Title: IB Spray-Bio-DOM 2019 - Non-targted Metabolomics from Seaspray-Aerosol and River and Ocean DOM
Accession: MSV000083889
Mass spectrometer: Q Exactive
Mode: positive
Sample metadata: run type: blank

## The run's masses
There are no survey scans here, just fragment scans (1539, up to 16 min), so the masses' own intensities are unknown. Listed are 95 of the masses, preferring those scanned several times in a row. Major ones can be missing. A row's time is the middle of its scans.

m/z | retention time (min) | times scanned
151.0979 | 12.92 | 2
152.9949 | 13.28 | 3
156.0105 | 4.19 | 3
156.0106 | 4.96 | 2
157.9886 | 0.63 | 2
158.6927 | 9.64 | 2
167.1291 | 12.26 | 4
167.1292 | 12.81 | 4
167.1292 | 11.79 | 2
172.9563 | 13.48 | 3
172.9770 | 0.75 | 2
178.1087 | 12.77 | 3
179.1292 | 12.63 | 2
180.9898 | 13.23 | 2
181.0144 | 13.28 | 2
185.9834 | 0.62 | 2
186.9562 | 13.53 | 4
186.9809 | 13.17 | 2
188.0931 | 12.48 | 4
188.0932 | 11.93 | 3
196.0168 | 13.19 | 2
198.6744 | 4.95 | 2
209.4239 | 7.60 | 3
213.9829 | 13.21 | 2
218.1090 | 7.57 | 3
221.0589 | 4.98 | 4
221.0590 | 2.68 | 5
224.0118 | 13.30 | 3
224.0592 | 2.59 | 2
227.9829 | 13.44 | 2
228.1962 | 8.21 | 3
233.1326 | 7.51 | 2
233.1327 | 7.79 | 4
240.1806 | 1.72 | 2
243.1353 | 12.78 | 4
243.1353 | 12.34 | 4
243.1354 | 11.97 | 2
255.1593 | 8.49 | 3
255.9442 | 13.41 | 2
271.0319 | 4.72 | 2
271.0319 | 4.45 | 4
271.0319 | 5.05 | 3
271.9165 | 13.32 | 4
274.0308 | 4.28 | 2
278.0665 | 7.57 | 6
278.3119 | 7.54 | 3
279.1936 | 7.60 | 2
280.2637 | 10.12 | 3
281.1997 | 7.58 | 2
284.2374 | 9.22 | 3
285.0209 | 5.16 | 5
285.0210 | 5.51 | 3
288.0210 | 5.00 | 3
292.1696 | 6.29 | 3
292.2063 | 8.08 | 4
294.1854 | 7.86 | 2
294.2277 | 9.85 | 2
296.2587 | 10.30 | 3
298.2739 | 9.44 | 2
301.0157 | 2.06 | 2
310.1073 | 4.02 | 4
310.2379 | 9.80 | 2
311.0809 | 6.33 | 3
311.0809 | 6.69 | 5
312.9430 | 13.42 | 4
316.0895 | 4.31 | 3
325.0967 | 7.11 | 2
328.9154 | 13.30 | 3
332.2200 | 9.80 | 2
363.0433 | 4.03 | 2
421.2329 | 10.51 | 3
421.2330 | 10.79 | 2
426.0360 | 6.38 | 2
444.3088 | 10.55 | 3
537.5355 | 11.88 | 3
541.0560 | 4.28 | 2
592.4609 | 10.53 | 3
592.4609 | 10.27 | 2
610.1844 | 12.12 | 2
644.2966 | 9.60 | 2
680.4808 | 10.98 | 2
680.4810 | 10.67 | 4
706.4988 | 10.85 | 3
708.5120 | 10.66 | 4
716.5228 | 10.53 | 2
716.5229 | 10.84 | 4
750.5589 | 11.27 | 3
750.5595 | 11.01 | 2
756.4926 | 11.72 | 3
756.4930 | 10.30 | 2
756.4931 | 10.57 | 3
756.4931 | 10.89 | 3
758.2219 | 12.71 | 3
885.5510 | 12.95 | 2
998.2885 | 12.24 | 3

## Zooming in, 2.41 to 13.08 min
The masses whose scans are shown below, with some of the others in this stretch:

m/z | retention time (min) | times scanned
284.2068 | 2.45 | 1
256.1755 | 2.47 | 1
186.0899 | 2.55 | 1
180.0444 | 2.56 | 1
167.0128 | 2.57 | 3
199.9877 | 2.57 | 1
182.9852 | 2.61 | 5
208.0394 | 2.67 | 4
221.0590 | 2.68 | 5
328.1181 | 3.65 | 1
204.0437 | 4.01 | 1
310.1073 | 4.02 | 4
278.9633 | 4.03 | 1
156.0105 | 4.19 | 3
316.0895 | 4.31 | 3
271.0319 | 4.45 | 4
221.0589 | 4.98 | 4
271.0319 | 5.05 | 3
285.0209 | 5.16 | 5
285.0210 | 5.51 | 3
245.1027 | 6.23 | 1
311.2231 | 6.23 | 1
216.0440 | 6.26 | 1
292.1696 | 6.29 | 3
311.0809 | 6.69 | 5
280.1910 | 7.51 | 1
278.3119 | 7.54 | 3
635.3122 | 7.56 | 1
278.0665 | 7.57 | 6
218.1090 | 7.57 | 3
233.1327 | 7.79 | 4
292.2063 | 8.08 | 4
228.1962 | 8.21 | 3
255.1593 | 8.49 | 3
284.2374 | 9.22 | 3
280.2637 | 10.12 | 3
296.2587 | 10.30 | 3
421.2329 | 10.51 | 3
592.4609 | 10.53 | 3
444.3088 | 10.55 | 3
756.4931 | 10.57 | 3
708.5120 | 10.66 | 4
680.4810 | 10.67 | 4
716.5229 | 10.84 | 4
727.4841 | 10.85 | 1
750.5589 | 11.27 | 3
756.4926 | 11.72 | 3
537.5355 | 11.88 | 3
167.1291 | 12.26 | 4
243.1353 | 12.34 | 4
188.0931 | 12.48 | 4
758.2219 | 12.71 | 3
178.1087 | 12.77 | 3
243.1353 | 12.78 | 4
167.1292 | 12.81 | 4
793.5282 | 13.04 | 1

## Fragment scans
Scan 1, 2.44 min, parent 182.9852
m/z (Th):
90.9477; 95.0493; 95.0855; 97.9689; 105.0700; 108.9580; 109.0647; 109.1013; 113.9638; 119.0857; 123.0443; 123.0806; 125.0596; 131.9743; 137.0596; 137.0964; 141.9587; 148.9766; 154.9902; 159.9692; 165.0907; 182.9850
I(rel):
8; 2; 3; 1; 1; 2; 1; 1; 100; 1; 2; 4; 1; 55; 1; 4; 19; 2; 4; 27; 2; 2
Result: Reads as iron adduct ion (FeC5H7N2O2+). This scan alone may not settle the call. (p = 0.92)

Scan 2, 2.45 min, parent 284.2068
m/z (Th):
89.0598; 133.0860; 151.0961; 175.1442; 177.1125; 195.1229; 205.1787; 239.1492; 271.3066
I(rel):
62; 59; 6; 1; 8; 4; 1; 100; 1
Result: Tentatively 3,6,9,12,15-Pentaoxaheptadecan-1-ol, CCOCCOCCOCCOCCOCCO (C12H26O6, [M+NH4]+). (p = 0.55). Class: Organooxygen compounds.
Annotated peaks:
89.0598 = C4H9O2+
133.0860 = C6H13O3+
151.0961 = C6H15O4+ (C6H15NO2 lost)
195.1229 = C8H19O5+ (C4H11NO lost)
239.1492 = C10H23O6+ (C2H7N lost)
Structure candidates for C12H26O6 [M+NH4]+, most likely first:
3,6,9,12,15-Pentaoxaheptadecan-1-ol, CCOCCOCCOCCOCCOCCO: 55%
not listed: 45%

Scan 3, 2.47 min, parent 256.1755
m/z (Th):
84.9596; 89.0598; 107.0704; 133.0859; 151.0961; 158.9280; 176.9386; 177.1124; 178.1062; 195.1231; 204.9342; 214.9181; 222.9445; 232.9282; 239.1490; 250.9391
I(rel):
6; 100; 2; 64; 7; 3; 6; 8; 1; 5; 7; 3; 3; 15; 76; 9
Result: Likely pentaethylene glycol, OCCOCCOCCOCCOCCO (C10H22O6, [M+NH4]+). (p = 0.90). Class: Organooxygen compounds.
Annotated peaks:
89.0598 = C4H9O2+
133.0859 = C6H13O3+
151.0961 = C6H15O4+ (C4H11NO2 lost)
177.1124 = C8H17O4+
195.1231 = C8H19O5+ (C2H7NO lost)
239.1490 = C10H23O6+ (NH3 lost)
Structure candidates for C10H22O6 [M+NH4]+, most likely first:
pentaethylene glycol, OCCOCCOCCOCCOCCO: 90%
not listed: 10%

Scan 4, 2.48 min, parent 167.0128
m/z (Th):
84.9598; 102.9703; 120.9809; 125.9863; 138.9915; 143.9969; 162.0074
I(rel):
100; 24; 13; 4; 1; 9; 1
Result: Reads as inorganic or metal-containing ion. (p = 0.80)

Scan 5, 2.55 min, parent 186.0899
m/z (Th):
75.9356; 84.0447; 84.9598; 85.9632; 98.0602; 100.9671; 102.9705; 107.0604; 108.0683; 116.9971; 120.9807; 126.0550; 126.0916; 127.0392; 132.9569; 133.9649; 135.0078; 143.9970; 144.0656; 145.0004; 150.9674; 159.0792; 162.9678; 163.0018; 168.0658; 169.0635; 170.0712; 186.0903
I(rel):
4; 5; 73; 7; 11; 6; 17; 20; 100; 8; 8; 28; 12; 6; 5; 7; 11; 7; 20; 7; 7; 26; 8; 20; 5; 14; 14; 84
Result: Neutral losses: NH3 to 169.0635, HCN to 159.0792. Fragments with one fitting formula: 170.0712 C10H8N3+, 127.0392 C6H7O3+, 98.0602 C5H8NO+.

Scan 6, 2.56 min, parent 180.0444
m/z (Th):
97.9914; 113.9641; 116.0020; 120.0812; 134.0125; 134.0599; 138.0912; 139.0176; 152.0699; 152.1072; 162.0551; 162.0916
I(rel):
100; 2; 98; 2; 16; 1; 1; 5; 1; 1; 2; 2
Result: Reads as calcium adduct ion (CaC6H10N3O+). (p = 0.79)

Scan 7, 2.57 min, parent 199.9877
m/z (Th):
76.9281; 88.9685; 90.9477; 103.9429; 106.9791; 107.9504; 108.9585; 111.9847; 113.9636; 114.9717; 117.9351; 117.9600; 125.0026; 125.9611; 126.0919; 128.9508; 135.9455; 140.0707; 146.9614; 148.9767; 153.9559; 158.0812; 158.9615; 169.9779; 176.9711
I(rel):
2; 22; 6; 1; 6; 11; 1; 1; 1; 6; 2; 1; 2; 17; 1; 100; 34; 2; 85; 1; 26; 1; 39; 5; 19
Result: Reads as inorganic or metal-containing ion. (p = 0.80)

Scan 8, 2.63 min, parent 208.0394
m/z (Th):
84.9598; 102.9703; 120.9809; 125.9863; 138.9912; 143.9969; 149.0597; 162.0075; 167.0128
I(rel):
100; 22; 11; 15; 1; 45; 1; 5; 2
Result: Reads as calcium adduct ion (CaC7H10N3O2+). (p = 0.80)

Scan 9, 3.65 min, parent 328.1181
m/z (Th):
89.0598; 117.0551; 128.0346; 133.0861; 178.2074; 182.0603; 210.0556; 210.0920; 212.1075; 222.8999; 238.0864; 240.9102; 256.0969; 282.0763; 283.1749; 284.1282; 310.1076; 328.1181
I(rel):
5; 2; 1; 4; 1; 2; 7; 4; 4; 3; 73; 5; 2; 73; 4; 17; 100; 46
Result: Likely formula C18H17NO5 ([M+H]+, ion C18H18NO5+). (p = 0.97).
Annotated peaks:
210.0556 = C13H8NO2+ (C5H10O3 lost)
210.0920 = C14H12NO+ (C4H6O4 lost)
238.0864 = C15H12NO2+ (C3H6O3 lost)
282.0763 = C16H12NO4+ (C2H6O lost)
284.1282 = C17H18NO3+ (CO2 lost)
310.1076 = C18H16NO4+ (H2O lost)
328.1181 = precursor

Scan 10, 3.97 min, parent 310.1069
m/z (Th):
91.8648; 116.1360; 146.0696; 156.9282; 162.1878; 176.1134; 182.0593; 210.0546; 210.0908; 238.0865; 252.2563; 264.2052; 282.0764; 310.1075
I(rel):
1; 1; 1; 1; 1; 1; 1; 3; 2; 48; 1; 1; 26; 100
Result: Tentative composition C18H16NO4+. (p = 0.58).
Annotated peaks:
210.0546 = C13H8NO2+ (C5H8O2 lost)
238.0865 = C15H12NO2+ (C3H4O2 lost)
282.0764 = C16H12NO4+ (C2H4 lost)
310.1075 = precursor

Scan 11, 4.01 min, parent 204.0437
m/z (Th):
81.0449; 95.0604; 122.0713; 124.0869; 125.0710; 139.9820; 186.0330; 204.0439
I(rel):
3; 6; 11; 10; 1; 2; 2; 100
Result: Tentative composition C6H10N3O3S+. (p = 0.89).
Annotated peaks:
81.0449 = C4H5N2+ (C2H5NO3S lost)
95.0604 = C5H7N2+ (CH3NO3S lost)
122.0713 = C6H8N3+ (H2O3S lost)
124.0869 = C6H10N3+ (SO3 lost)
125.0710 = C6H9N2O+ (HNO2S lost)
186.0330 = C6H8N3O2S+ (H2O lost)
204.0439 = precursor

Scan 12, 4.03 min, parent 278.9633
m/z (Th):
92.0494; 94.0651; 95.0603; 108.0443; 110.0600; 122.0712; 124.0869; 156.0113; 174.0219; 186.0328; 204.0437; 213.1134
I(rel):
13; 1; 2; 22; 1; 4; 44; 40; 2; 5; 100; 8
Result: No confident match or formula.

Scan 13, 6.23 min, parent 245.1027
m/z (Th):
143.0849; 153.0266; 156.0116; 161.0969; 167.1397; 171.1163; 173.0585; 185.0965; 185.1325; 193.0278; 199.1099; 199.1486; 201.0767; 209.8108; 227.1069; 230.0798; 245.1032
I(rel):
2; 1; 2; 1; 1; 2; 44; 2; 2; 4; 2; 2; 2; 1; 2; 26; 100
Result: Tentative composition C12H13N4O2+. (p = 0.52).
Annotated peaks:
173.0585 = C9H7N3O+•
230.0798 = C11H10N4O2+•
245.1032 = precursor

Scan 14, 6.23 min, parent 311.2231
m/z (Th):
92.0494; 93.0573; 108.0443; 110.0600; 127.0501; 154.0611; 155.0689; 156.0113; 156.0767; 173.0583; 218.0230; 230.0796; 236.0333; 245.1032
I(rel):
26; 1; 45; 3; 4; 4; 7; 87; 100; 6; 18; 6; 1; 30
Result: Fragments with one fitting formula: 108.0443 C6H6NO+, 92.0494 C6H6N+.

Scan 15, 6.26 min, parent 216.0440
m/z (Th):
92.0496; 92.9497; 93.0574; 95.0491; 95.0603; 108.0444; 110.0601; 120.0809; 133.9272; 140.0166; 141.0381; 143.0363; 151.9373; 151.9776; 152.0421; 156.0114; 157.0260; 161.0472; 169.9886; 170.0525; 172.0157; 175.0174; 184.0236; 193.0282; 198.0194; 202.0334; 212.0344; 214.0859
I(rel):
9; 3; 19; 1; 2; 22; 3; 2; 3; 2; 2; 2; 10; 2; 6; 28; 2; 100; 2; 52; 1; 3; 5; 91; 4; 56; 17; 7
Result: Fragments with one fitting formula: 108.0444 C6H6NO+, 92.0496 C6H6N+.

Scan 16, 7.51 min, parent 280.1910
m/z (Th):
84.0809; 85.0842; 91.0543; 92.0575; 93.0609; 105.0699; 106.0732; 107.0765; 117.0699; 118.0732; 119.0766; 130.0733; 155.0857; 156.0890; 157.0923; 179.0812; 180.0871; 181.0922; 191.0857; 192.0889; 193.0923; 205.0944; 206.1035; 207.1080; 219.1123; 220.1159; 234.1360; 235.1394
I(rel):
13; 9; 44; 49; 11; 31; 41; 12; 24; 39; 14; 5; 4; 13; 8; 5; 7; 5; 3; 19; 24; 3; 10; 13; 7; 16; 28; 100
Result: Fragments with one fitting formula: 117.0699 C9H9+, 105.0699 C8H9+, 91.0543 C7H7+, 84.0809 C5H10N+.

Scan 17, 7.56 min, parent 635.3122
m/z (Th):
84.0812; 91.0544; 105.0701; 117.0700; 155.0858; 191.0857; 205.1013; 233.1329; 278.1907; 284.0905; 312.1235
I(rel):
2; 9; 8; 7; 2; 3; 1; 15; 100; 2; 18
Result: Candidate ion formulas, none certain: C39H43N2O6+, score 0.39. Fragments with one fitting formula: 117.0700 C9H9+, 105.0701 C8H9+, 91.0544 C7H7+.

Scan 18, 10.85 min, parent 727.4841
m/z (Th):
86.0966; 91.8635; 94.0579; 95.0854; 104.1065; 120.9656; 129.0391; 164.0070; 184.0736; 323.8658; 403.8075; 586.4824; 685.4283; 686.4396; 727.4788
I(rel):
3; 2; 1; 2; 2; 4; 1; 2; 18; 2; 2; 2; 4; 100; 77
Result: Tentative composition C45H69NaO4P+. Another ion of the same compound would help confirm this.

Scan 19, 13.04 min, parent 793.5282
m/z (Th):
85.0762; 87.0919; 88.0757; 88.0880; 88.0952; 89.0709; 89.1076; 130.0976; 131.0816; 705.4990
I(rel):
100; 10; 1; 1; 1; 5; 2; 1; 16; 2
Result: Fragments with one fitting formula: 131.0816 C5H11N2O2+, 87.0919 C4H11N2+, 85.0762 C4H9N2+.

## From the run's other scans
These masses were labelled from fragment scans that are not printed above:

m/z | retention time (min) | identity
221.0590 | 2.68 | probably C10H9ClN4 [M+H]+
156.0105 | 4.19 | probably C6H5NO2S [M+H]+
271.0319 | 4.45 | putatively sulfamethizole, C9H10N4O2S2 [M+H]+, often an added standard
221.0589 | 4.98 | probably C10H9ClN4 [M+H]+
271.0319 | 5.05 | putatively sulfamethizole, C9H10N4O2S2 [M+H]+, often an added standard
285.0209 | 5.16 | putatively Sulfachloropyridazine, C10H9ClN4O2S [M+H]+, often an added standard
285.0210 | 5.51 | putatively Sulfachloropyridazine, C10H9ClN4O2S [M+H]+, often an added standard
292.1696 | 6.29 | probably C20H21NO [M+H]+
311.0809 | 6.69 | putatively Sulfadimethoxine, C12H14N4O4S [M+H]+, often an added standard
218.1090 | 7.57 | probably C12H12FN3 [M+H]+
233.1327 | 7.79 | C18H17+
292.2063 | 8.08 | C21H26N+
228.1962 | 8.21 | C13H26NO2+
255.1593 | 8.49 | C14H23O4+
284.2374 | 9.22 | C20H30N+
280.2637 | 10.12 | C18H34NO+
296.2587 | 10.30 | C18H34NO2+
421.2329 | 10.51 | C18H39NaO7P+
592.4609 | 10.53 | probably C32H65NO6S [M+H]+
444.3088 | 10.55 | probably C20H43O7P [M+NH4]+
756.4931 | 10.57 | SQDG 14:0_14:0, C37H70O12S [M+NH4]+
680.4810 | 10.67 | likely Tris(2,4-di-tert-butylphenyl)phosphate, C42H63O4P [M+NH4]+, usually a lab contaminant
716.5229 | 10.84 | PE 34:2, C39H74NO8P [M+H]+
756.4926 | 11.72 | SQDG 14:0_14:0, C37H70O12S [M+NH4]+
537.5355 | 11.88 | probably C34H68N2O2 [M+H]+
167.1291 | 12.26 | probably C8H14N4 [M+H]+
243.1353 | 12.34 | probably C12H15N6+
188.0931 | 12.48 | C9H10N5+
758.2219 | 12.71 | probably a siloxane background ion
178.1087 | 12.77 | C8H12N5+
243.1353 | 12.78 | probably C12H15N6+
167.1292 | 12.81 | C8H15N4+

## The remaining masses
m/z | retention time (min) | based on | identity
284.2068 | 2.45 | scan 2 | tentatively 3,6,9,12,15-Pentaoxaheptadecan-1-ol, C12H26O6 [M+NH4]+, usually a lab contaminant
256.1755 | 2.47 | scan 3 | likely pentaethylene glycol, C10H22O6 [M+NH4]+, usually a lab contaminant
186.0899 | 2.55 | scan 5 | unassigned
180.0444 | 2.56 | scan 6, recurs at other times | probably a calcium adduct ion (perhaps background, or a peak's tail)
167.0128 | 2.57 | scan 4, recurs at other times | probably an inorganic or metal-containing ion (perhaps background, or a peak's tail)
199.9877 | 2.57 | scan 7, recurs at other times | probably an inorganic or metal-containing ion (perhaps background, or a peak's tail)
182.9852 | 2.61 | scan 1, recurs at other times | probably an iron adduct ion (perhaps background, or a peak's tail)
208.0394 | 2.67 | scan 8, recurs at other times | probably a calcium adduct ion (perhaps background, or a peak's tail)
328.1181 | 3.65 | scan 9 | probably C18H17NO5 [M+H]+
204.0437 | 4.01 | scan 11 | tentatively C6H10N3O3S+
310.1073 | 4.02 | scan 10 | tentatively C18H16NO4+
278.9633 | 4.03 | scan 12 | unassigned
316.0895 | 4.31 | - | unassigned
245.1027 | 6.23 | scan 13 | tentatively C12H13N4O2+
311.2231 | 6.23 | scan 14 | unassigned
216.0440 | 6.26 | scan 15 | unassigned
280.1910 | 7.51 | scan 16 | unassigned
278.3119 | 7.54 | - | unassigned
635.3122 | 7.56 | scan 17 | unassigned
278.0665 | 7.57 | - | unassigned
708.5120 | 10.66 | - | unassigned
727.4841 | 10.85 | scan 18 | tentatively C45H69NaO4P+
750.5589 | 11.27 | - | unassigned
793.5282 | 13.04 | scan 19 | unassigned